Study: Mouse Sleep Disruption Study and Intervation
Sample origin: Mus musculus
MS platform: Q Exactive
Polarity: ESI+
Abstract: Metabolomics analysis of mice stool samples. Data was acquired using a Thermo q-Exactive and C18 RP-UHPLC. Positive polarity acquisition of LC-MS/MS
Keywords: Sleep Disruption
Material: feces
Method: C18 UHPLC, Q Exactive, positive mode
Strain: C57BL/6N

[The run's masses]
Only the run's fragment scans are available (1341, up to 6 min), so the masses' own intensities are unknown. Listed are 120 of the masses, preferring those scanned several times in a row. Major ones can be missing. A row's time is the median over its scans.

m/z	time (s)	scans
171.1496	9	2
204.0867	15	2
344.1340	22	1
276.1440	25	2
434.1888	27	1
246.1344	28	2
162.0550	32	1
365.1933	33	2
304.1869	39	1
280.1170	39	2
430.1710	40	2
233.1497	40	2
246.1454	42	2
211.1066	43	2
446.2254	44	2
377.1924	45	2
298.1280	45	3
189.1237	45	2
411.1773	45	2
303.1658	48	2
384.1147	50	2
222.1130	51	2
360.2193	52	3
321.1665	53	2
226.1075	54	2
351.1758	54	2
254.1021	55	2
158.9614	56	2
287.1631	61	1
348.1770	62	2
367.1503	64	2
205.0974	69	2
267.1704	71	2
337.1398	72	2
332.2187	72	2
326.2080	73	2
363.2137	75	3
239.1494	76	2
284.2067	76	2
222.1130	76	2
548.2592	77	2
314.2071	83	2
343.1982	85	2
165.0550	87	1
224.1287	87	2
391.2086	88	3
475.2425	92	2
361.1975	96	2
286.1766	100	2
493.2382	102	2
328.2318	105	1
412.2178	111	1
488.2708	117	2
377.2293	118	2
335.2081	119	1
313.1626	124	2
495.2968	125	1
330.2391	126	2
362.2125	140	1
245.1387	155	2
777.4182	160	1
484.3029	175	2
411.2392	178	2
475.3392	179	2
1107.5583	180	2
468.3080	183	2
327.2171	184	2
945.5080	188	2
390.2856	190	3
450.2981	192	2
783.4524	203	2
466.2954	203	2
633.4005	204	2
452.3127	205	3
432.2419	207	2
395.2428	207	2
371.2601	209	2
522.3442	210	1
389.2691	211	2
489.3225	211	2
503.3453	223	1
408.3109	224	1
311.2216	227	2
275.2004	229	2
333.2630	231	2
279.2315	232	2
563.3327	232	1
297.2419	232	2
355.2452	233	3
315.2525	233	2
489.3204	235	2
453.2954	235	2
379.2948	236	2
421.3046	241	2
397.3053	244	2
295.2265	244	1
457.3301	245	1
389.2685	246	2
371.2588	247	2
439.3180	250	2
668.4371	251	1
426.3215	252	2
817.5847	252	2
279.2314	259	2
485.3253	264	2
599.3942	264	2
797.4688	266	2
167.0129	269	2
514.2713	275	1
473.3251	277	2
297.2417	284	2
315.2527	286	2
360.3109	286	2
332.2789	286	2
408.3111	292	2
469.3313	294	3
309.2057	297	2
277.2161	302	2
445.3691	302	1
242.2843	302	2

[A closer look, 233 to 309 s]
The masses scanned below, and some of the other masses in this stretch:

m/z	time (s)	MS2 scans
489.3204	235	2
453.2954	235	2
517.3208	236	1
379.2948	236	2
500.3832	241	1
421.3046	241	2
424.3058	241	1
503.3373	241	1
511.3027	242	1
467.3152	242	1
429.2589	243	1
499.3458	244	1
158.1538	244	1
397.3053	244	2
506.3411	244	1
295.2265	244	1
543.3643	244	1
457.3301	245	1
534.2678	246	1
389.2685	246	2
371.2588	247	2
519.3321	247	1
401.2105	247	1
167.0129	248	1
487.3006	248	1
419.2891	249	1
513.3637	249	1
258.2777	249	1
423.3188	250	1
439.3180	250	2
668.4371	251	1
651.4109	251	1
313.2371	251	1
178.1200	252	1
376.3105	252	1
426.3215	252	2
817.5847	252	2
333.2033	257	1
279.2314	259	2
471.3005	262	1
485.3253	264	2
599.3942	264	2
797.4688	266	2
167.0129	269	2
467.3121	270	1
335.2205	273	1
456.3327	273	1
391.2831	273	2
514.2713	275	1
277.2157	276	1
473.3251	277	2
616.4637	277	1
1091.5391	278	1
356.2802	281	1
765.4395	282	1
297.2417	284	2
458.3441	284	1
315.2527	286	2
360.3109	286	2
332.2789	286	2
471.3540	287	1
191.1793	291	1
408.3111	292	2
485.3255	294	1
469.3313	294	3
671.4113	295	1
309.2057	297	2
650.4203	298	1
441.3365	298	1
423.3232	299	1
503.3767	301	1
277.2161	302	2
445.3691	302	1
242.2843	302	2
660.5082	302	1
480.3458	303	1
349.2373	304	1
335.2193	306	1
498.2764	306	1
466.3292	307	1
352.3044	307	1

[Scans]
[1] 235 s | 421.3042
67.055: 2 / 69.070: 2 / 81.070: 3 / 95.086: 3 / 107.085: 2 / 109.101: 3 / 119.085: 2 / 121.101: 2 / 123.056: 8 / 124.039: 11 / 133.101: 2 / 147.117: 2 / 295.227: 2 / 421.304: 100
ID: C22H42N2NaO4+; most likely C22H42N2O4 as [M+Na]+. No structure assigned. This ion alone may not settle the call.
Peaks: 67.055: C5H7+ | 69.070: C5H9+ | 81.070: C6H9+ | 95.086: C7H11+ | 107.085: C8H11+ | 109.101: C8H13+ | 119.085: C9H11+ | 121.101: C9H13+ | 123.056: C6H7N2O+ | 124.039: C6H6NO2+ | 133.101: C10H13+ | 147.117: C11H15+ | 295.227: C18H31O3+ | 421.304: C22H42N2NaO4+ precursor

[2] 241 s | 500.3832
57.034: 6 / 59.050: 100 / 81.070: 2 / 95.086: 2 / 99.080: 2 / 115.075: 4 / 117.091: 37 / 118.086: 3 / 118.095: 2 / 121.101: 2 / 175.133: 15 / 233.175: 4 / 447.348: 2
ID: Likely PPG (8), CC(O)COC(C)COC(C)COC(C)COC(C)COC(C)COC(C)COC(C)CO (C24H50O9, [M+NH4]+). Likely class: Organooxygen compounds.
Peaks: 57.034: C3H5O+ | 59.050: C3H7O+ | 117.091: C6H13O2+ | 175.133: C9H19O3+
Ranked candidates for C24H50O9 [M+NH4]+: PPG (8), CC(O)COC(C)COC(C)COC(C)COC(C)COC(C)COC(C)COC(C)CO: 72% | CC(O)COC(C)COC(C)COC(C)COCC(C)OCC(C)OCC(C)OCC(C)O: 6% | none of these: 22%

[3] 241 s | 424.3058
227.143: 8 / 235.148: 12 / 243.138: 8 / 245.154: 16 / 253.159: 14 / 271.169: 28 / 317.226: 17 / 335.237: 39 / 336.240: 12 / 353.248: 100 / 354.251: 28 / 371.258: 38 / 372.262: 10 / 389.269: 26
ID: [M+NH4]+ of C24H38O5; best candidate, uncertain: 7-Ketodeoxycholic acid, CC(CCC(=O)O)C1CCC2C3C(=O)CC4CC(O)CCC4(C)C3CC(O)C12C. Likely class: Steroids and steroid derivatives.
Peaks: 227.143: C16H19O+ | 335.237: C24H31O+ | 353.248: C24H33O2+ | 371.258: C24H35O3+ (2 H2O + NH3 lost) | 389.269: C24H37O4+ (H2O + NH3 lost)
Ranked candidates for C24H38O5 [M+NH4]+: 7-Ketodeoxycholic acid, CC(CCC(=O)O)C1CCC2C3C(=O)CC4CC(O)CCC4(C)C3CC(O)C12C: 66% | none of these: 34%

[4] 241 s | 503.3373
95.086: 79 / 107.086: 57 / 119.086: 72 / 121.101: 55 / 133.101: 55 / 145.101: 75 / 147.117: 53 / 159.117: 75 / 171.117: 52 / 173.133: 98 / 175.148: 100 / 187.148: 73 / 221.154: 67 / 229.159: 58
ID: Formula C30H46O6, ion [M+H]+. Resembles ilexgeninA (CC1CCC2(C(=O)O)CCC3(C)C(=CCC4C5(C)CCC(O)C(C)(C(=O)O)C5CCC43C)C2C1(C)O) but not peak for peak; possibly an isomer. (Prenol lipids).
Peaks: 95.086: C7H11+ | 107.086: C8H11+ | 119.086: C9H11+ | 121.101: C9H13+ | 133.101: C10H13+ | 145.101: C11H13+ | 147.117: C11H15+ | 159.117: C12H15+ | 171.117: C13H15+ | 173.133: C13H17+ | 175.148: C13H19+ | 187.148: C14H19+ | 221.154: C14H21O2+

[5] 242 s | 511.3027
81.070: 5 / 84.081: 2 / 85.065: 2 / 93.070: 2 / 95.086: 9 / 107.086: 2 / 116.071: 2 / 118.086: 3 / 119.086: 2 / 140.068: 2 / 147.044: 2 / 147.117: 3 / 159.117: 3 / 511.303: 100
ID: By mass alone: 159.117 C12H15+, 147.117 C11H15+, 119.086 C9H11+, 118.086 C5H12NO2+, 116.071 C5H10NO2+, 107.086 C8H11+, 95.086 C7H11+, 93.070 C7H9+, 84.081 C5H10N+, 81.070 C6H9+. Tentative formulas, best first: C26H43N2O8+ 0.15.

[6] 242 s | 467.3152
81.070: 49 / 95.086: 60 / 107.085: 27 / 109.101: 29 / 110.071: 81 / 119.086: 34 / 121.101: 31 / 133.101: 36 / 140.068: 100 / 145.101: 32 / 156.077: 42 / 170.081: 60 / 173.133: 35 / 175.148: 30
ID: Elutes with scan 4, and the two masses fit one molecule, C30H46O6, as [M+H]+ there and [M+H-2H2O]+ here. Without that clue: By mass alone: 173.133 C13H17+, 145.101 C11H13+, 133.101 C10H13+, 121.101 C9H13+, 119.086 C9H11+, 109.101 C8H13+, 107.085 C8H11+, 95.086 C7H11+, 81.070 C6H9+.

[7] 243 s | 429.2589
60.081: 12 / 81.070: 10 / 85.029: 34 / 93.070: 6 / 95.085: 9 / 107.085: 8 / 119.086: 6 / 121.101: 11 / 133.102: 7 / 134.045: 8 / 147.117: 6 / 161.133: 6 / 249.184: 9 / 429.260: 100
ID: Comes out with scan 3, and the two masses fit one molecule, C24H38O5, as [M+NH4]+ there and [M+Na]+ here. The ion is then C24H38NaO5+.
Peaks: 81.070: C6H9+ | 85.029: C4H5O2+ | 93.070: C7H9+ | 95.085: C7H11+ | 107.085: C8H11+ | 119.086: C9H11+ | 121.101: C9H13+ | 133.102: C10H13+ | 147.117: C11H15+ | 161.133: C12H17+ | 429.260: C24H38NaO5+ precursor

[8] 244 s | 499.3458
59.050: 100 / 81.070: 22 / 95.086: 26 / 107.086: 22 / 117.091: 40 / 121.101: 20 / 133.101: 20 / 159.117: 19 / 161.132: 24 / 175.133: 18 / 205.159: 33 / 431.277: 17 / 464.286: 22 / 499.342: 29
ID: By mass alone: 161.132 C12H17+, 159.117 C12H15+, 133.101 C10H13+, 121.101 C9H13+, 107.086 C8H11+, 95.086 C7H11+, 81.070 C6H9+, 59.050 C3H7O+.

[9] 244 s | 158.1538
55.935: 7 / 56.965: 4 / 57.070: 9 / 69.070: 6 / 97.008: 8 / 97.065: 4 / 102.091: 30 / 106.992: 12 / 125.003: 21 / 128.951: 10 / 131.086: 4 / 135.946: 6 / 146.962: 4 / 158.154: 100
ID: C9H20NO+; most likely C9H19NO as [M+H]+. No structure assigned.

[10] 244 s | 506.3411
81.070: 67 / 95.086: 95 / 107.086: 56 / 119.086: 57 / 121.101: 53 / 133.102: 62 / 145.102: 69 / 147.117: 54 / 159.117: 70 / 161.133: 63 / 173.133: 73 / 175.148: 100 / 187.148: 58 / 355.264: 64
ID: By mass alone: 173.133 C13H17+, 161.133 C12H17+, 159.117 C12H15+, 147.117 C11H15+, 145.102 C11H13+, 133.102 C10H13+, 121.101 C9H13+, 119.086 C9H11+, 107.086 C8H11+, 95.086 C7H11+, 81.070 C6H9+.

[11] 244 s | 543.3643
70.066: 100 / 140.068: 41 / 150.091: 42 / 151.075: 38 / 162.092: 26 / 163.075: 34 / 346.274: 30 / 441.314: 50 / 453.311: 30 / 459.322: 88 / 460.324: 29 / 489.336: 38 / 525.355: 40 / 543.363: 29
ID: Ion formula probably C28H51N2O8+.
Peaks: 70.066: C4H8N+ | 150.091: C9H12NO+ | 151.075: C9H11O2+ | 162.092: C10H12NO+ | 163.075: C10H11O2+ | 346.274: C22H36NO2+ | 441.314: C27H41N2O3+ | 453.311: C28H41N2O3+ | 459.322: C27H43N2O4+ | 489.336: C28H45N2O5+ (3 H2O lost) | 525.355: C28H49N2O7+ (H2O lost) | 543.363: C28H51N2O8+ precursor

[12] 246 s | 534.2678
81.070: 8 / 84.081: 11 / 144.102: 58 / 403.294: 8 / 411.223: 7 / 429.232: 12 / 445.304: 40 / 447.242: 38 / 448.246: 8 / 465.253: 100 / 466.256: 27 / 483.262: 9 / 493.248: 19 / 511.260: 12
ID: By mass alone: 84.081 C5H10N+, 81.070 C6H9+.

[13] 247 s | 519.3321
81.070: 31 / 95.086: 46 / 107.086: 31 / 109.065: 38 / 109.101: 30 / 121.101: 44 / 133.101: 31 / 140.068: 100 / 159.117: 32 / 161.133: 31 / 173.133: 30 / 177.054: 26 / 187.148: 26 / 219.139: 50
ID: Ion formula probably C30H47O7+.
Peaks: 81.070: C6H9+ | 95.086: C7H11+ | 107.086: C8H11+ | 109.065: C7H9O+ | 109.101: C8H13+ | 121.101: C9H13+ | 133.101: C10H13+ | 159.117: C12H15+ | 161.133: C12H17+ | 173.133: C13H17+ | 177.054: C10H9O3+ | 187.148: C14H19+ | 219.139: C14H19O2+

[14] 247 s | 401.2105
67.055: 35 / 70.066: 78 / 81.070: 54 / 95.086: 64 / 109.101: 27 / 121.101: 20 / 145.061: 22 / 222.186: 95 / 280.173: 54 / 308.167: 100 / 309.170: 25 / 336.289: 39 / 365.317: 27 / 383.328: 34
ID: By mass alone: 145.061 C5H9N2O3+, 121.101 C9H13+, 109.101 C8H13+, 95.086 C7H11+, 81.070 C6H9+, 70.066 C4H8N+, 67.055 C5H7+. Tentative formulas, best first: C19H33N2O5S+ 0.12.

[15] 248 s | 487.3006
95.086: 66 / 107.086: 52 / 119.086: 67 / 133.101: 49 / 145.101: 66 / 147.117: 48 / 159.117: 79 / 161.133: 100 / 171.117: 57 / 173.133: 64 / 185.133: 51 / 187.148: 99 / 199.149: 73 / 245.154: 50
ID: Ion formula probably C27H44NaO6+. This ion alone may not settle the call.
Peaks: 95.086: C7H11+ | 107.086: C8H11+ | 119.086: C9H11+ | 133.101: C10H13+ | 145.101: C11H13+ | 147.117: C11H15+ | 159.117: C12H15+ | 161.133: C12H17+ | 171.117: C13H15+ | 173.133: C13H17+ | 185.133: C14H17+ | 187.148: C14H19+ | 199.149: C15H19+ | 245.154: C16H21O2+

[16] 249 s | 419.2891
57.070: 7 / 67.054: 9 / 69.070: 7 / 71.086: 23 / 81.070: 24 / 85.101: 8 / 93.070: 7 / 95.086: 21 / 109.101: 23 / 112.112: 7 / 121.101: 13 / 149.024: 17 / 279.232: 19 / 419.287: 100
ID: By mass alone: 121.101 C9H13+, 112.112 C7H14N+, 109.101 C8H13+, 95.086 C7H11+, 93.070 C7H9+, 85.101 C6H13+, 81.070 C6H9+, 71.086 C5H11+, 69.070 C5H9+, 67.054 C5H7+, 57.070 C4H9+. Tentative formulas, best first: C24H39N2O4+ 0.23.

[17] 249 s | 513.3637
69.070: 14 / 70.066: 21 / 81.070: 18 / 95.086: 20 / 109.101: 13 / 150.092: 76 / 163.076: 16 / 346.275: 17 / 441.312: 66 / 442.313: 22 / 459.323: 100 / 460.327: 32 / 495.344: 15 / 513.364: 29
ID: By mass alone: 109.101 C8H13+, 95.086 C7H11+, 81.070 C6H9+, 70.066 C4H8N+, 69.070 C5H9+.

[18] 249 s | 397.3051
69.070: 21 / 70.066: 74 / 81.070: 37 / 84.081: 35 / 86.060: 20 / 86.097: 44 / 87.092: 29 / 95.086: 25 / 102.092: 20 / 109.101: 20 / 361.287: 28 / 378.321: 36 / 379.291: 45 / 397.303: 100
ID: By mass alone: 109.101 C8H13+, 95.086 C7H11+, 87.092 C4H11N2+, 86.097 C5H12N+, 86.060 C4H8NO+, 84.081 C5H10N+, 81.070 C6H9+, 70.066 C4H8N+, 69.070 C5H9+.

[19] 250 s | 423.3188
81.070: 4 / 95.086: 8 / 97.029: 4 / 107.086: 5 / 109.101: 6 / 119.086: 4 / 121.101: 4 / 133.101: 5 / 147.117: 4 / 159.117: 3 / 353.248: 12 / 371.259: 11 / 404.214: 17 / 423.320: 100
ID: Ion formula probably C24H43N2O4+. This scan alone may not settle the call.
Peaks: 81.070: C6H9+ | 95.086: C7H11+ | 97.029: C5H5O2+ | 107.086: C8H11+ | 109.101: C8H13+ | 119.086: C9H11+ | 121.101: C9H13+ | 133.101: C10H13+ | 147.117: C11H15+ | 159.117: C12H15+ | 423.320: C24H43N2O4+ precursor

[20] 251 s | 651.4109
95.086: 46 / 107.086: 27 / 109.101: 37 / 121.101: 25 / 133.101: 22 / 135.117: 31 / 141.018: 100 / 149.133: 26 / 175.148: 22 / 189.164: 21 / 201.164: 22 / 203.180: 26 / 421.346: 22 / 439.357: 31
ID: Ion formula probably C36H59O10+.
Peaks: 95.086: C7H11+ | 107.086: C8H11+ | 109.101: C8H13+ | 121.101: C9H13+ | 133.101: C10H13+ | 135.117: C10H15+ | 141.018: C6H5O4+ | 149.133: C11H17+ | 175.148: C13H19+ | 189.164: C14H21+ | 201.164: C15H21+ | 203.180: C15H23+ | 421.346: C30H45O+ | 439.357: C30H47O2+

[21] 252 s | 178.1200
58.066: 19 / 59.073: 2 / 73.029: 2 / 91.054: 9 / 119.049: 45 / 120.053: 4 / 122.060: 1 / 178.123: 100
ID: C11H16NO+; most likely C11H15NO as [M+H]+. No structure assigned.
Peaks: 58.066: C3H8N+ | 91.054: C7H7+ (C4H9NO lost) | 119.049: C8H7O+ (C3H9N lost) | 178.123: C11H16NO+ precursor

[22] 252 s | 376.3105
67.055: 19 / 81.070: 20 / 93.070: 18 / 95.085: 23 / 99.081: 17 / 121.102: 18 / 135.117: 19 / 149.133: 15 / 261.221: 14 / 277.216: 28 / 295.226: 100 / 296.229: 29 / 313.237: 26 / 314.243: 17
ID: By mass alone: 149.133 C11H17+, 135.117 C10H15+, 121.102 C9H13+, 95.085 C7H11+, 93.070 C7H9+, 81.070 C6H9+, 67.055 C5H7+.

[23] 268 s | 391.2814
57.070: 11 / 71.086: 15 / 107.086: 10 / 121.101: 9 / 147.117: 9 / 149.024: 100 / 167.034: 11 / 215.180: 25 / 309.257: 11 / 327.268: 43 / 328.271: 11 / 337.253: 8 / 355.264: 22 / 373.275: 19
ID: C24H39O4+; most likely C24H38O4 as [M+H]+. No structure assigned. This scan alone may not settle the call.
Peaks: 57.070: C4H9+ | 71.086: C5H11+ | 107.086: C8H11+ | 121.101: C9H13+ | 147.117: C11H15+ | 149.024: C8H5O3+ | 167.034: C8H7O4+ | 215.180: C16H23+ | 309.257: C23H33+ | 327.268: C23H35O+ (CH2O2 + H2O lost) | 337.253: C24H33O+ (3 H2O lost) | 355.264: C24H35O2+ (2 H2O lost) | 373.275: C24H37O3+ (H2O lost)
Ranked candidates for C24H38O4 [M+H]+: 3alpha,12beta-Dihydroxy-5beta-chol-9(11)-en-24-oic Acid, CC(CCC(=O)O)C1CCC2C3CCC4CC(O)CCC4(C)C3=CC(O)C12C: 11% | 3beta-Hydroxy-11-oxo-5beta-cholan-24-oic Acid, CC(CCC(=O)O)C1CCC2C3CCC4CC(O)CCC4(C)C3C(=O)CC12C: 4% | CC(CCC(=O)O)C1CCC2C3CCC4CCCCC4(C)C3C(=O)C(O)C12C: 3% | CC12CCC3C(CCC4CC(OC=O)CCC43C)C1CCC2CCCC(=O)O: 3% | none of these: 79%

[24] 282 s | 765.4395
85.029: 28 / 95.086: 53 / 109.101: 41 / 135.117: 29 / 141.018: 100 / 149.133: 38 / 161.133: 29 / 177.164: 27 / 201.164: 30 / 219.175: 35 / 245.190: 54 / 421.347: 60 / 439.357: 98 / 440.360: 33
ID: [M+H]+ of C41H64O13; a weak lead is CC1(C)CC(=O)C2(C)CCC3(C)C(=CCC4C5(C)CCC(OC6OC(C(=O)O)C(O)C(O)C6OC6OCC(O)C(O)C6O)C(C)(CO)C5CCC43C)C2C1 or something close to it.
Peaks: 85.029: C4H5O2+ | 95.086: C7H11+ | 109.101: C8H13+ | 135.117: C10H15+ | 141.018: C6H5O4+ | 149.133: C11H17+ | 161.133: C12H17+ | 177.164: C13H21+ | 201.164: C15H21+ | 219.175: C15H23O+ | 245.190: C17H25O+ | 421.347: C30H45O+ | 439.357: C30H47O2+

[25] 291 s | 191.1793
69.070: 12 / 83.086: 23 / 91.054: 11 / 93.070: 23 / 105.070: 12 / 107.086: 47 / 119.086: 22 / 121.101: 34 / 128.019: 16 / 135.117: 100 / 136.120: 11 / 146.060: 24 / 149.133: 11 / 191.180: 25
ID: The ion is C14H23+.
Peaks: 69.070: C5H9+ | 83.086: C6H11+ | 91.054: C7H7+ | 93.070: C7H9+ (C7H14 lost) | 105.070: C8H9+ (C6H14 lost) | 107.086: C8H11+ (C6H12 lost) | 119.086: C9H11+ (C5H12 lost) | 121.101: C9H13+ (C5H10 lost) | 135.117: C10H15+ (C4H8 lost) | 149.133: C11H17+ (C3H6 lost) | 191.180: C14H23+ precursor

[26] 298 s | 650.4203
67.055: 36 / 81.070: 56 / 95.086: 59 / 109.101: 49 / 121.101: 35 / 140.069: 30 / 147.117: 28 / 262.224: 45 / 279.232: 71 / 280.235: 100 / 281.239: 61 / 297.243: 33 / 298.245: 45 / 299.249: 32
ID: By mass alone: 147.117 C11H15+, 121.101 C9H13+, 109.101 C8H13+, 95.086 C7H11+, 81.070 C6H9+, 67.055 C5H7+.

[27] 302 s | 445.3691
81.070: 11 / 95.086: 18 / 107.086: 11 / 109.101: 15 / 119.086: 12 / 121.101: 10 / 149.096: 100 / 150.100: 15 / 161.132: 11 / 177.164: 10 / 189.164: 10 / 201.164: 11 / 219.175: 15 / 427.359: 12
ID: The ion is C29H49O3+. This ion alone may not settle the call.
Peaks: 81.070: C6H9+ | 95.086: C7H11+ | 107.086: C8H11+ | 109.101: C8H13+ | 119.086: C9H11+ | 121.101: C9H13+ | 149.096: C10H13O+ | 161.132: C12H17+ | 177.164: C13H21+ | 189.164: C14H21+ | 201.164: C15H21+ | 219.175: C15H23O+ | 427.359: C29H47O2+ (H2O lost)

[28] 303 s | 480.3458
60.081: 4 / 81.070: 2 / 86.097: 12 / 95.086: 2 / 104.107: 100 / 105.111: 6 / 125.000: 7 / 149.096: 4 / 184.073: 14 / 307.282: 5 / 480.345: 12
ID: The ion is C24H51NO6P+.
Peaks: 86.097: C5H12N+ | 104.107: C5H14NO+ | 125.000: C2H6O4P+ | 149.096: C10H13O+ | 184.073: C5H15NO4P+ | 480.345: C24H51NO6P+ precursor

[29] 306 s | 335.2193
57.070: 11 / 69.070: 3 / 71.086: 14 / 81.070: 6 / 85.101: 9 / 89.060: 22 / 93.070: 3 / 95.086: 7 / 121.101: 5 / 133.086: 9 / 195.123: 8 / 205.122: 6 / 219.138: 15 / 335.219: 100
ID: C18H32NaO4+; most likely C18H32O4 as [M+Na]+. No structure assigned.
Peaks: 57.070: C4H9+ | 69.070: C5H9+ | 71.086: C5H11+ | 81.070: C6H9+ | 85.101: C6H13+ | 93.070: C7H9+ | 95.086: C7H11+ | 121.101: C9H13+ | 335.219: C18H32NaO4+ precursor

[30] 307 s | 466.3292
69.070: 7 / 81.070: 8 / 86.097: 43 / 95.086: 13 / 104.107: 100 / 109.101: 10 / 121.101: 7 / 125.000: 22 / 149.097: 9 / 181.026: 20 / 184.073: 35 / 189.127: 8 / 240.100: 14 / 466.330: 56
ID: Lipid LPC O-15:1 (C23H48NO6P, [M+H]+); chains and positions are not fixed.
Peaks: 69.070: C5H9+ | 81.070: C6H9+ | 86.097: C5H12N+ | 95.086: C7H11+ | 104.107: C5H14NO+ | 109.101: C8H13+ | 121.101: C9H13+ | 125.000: C2H6O4P+ | 149.097: C10H13O+ | 181.026: C5H10O5P+ | 184.073: C5H15NO4P+ | 189.127: C13H17O+ | 240.100: C8H19NO5P+ | 466.330: C23H49NO6P+ precursor

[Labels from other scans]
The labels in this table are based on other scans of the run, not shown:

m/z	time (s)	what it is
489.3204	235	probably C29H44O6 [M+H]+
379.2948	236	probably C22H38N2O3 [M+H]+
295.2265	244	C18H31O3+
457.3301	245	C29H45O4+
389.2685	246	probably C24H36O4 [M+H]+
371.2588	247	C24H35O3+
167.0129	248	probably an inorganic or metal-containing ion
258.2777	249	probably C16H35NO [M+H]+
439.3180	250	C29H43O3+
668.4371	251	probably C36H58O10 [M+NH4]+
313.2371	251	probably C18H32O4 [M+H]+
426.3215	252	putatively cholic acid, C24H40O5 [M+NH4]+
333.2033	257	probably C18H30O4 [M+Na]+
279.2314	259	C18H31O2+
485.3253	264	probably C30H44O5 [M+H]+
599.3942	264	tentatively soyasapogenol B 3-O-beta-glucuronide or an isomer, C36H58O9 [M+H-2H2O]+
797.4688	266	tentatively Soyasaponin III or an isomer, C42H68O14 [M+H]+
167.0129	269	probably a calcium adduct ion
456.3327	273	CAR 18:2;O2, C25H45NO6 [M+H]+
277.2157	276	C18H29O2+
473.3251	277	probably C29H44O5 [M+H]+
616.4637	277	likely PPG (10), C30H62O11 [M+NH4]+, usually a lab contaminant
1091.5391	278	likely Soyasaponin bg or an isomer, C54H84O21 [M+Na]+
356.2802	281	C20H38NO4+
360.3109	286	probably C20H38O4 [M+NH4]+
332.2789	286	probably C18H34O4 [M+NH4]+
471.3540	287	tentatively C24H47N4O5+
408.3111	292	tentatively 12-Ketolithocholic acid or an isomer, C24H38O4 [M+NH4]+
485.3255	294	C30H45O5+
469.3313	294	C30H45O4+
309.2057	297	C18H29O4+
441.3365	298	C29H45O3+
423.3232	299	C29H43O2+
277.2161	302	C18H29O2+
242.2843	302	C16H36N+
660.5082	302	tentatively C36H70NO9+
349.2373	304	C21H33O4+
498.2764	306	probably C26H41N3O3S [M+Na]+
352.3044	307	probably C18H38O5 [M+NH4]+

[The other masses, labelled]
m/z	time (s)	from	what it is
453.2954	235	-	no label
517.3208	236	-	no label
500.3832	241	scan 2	likely PPG (8), C24H50O9 [M+NH4]+, usually a lab contaminant
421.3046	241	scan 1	probably C22H42N2O4 [M+Na]+
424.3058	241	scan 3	tentatively 7-Ketodeoxycholic acid, C24H38O5 [M+NH4]+
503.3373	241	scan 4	tentatively ilexgeninA or an isomer, C30H46O6 [M+H]+
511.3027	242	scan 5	no label
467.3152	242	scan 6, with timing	probably [M+H-2H2O]+ of the molecule that gives 503.3373 (tentatively ilexgeninA or an isomer)
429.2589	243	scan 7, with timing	probably [M+Na]+ of the molecule that gives 424.3058 (tentatively 7-Ketodeoxycholic acid)
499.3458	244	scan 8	no label
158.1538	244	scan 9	probably C9H19NO [M+H]+
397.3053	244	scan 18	no label
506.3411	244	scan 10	no label
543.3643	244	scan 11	tentatively C28H51N2O8+
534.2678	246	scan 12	no label
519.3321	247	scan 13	tentatively C30H47O7+
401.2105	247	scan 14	no label
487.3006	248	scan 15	tentatively C27H44NaO6+
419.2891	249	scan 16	no label
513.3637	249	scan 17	no label
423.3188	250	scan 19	tentatively C24H43N2O4+
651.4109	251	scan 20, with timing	probably [M+H]+ of the molecule that gives 668.4371 (C36H58O10)
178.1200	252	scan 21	probably C11H15NO [M+H]+
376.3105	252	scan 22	no label
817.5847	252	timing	probably [2M+H]+ of the molecule that gives 426.3215 (putatively cholic acid)
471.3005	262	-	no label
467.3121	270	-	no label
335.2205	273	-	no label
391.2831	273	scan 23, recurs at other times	probably C24H38O4 [M+H]+ (perhaps background, or a peak's tail)
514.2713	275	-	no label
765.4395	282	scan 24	tentatively CC1(C)CC(=O)C2(C)CCC3(C)C(=CCC4C5(C)CCC(OC6OC(C(=O)O)C(O)C(O)C6OC6OCC(O)C(O)C6O)C(C)(CO)C5CCC43C)C2C1 or an isomer, C41H64O13 [M+H]+
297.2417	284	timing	probably [M+H-H2O]+ of the molecule that gives 332.2789 (C18H34O4)
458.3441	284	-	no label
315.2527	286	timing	probably [M+H]+ of the molecule that gives 332.2789 (C18H34O4)
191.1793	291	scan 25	C14H23+
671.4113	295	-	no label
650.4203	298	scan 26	no label
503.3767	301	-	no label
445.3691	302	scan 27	probably C29H49O3+
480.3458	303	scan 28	C24H51NO6P+
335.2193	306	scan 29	probably C18H32O4 [M+Na]+
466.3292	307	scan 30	LPC O-15:1, C23H48NO6P [M+H]+

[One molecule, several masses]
- At 241 s, 2 masses probably come from one molecule, tentatively 7-Ketodeoxycholic acid (C24H38O5): 424.3058 [M+NH4]+ and 429.2589 [M+Na]+.
- At 241 s, 2 masses probably come from one molecule, tentatively ilexgeninA or an isomer (C30H46O6): 503.3373 [M+H]+ and 467.3152 [M+H-2H2O]+.
- At 251 s, 2 masses probably come from one molecule, C36H58O10: 668.4371 [M+NH4]+ and 651.4109 [M+H]+.
- At 252 s, 2 masses probably come from one molecule, putatively cholic acid (C24H40O5): 426.3215 [M+NH4]+ and 817.5847 [2M+H]+.
- At 286 s, 3 masses probably come from one molecule, C18H34O4: 332.2789 [M+NH4]+, 315.2527 [M+H]+ and 297.2417 [M+H-H2O]+.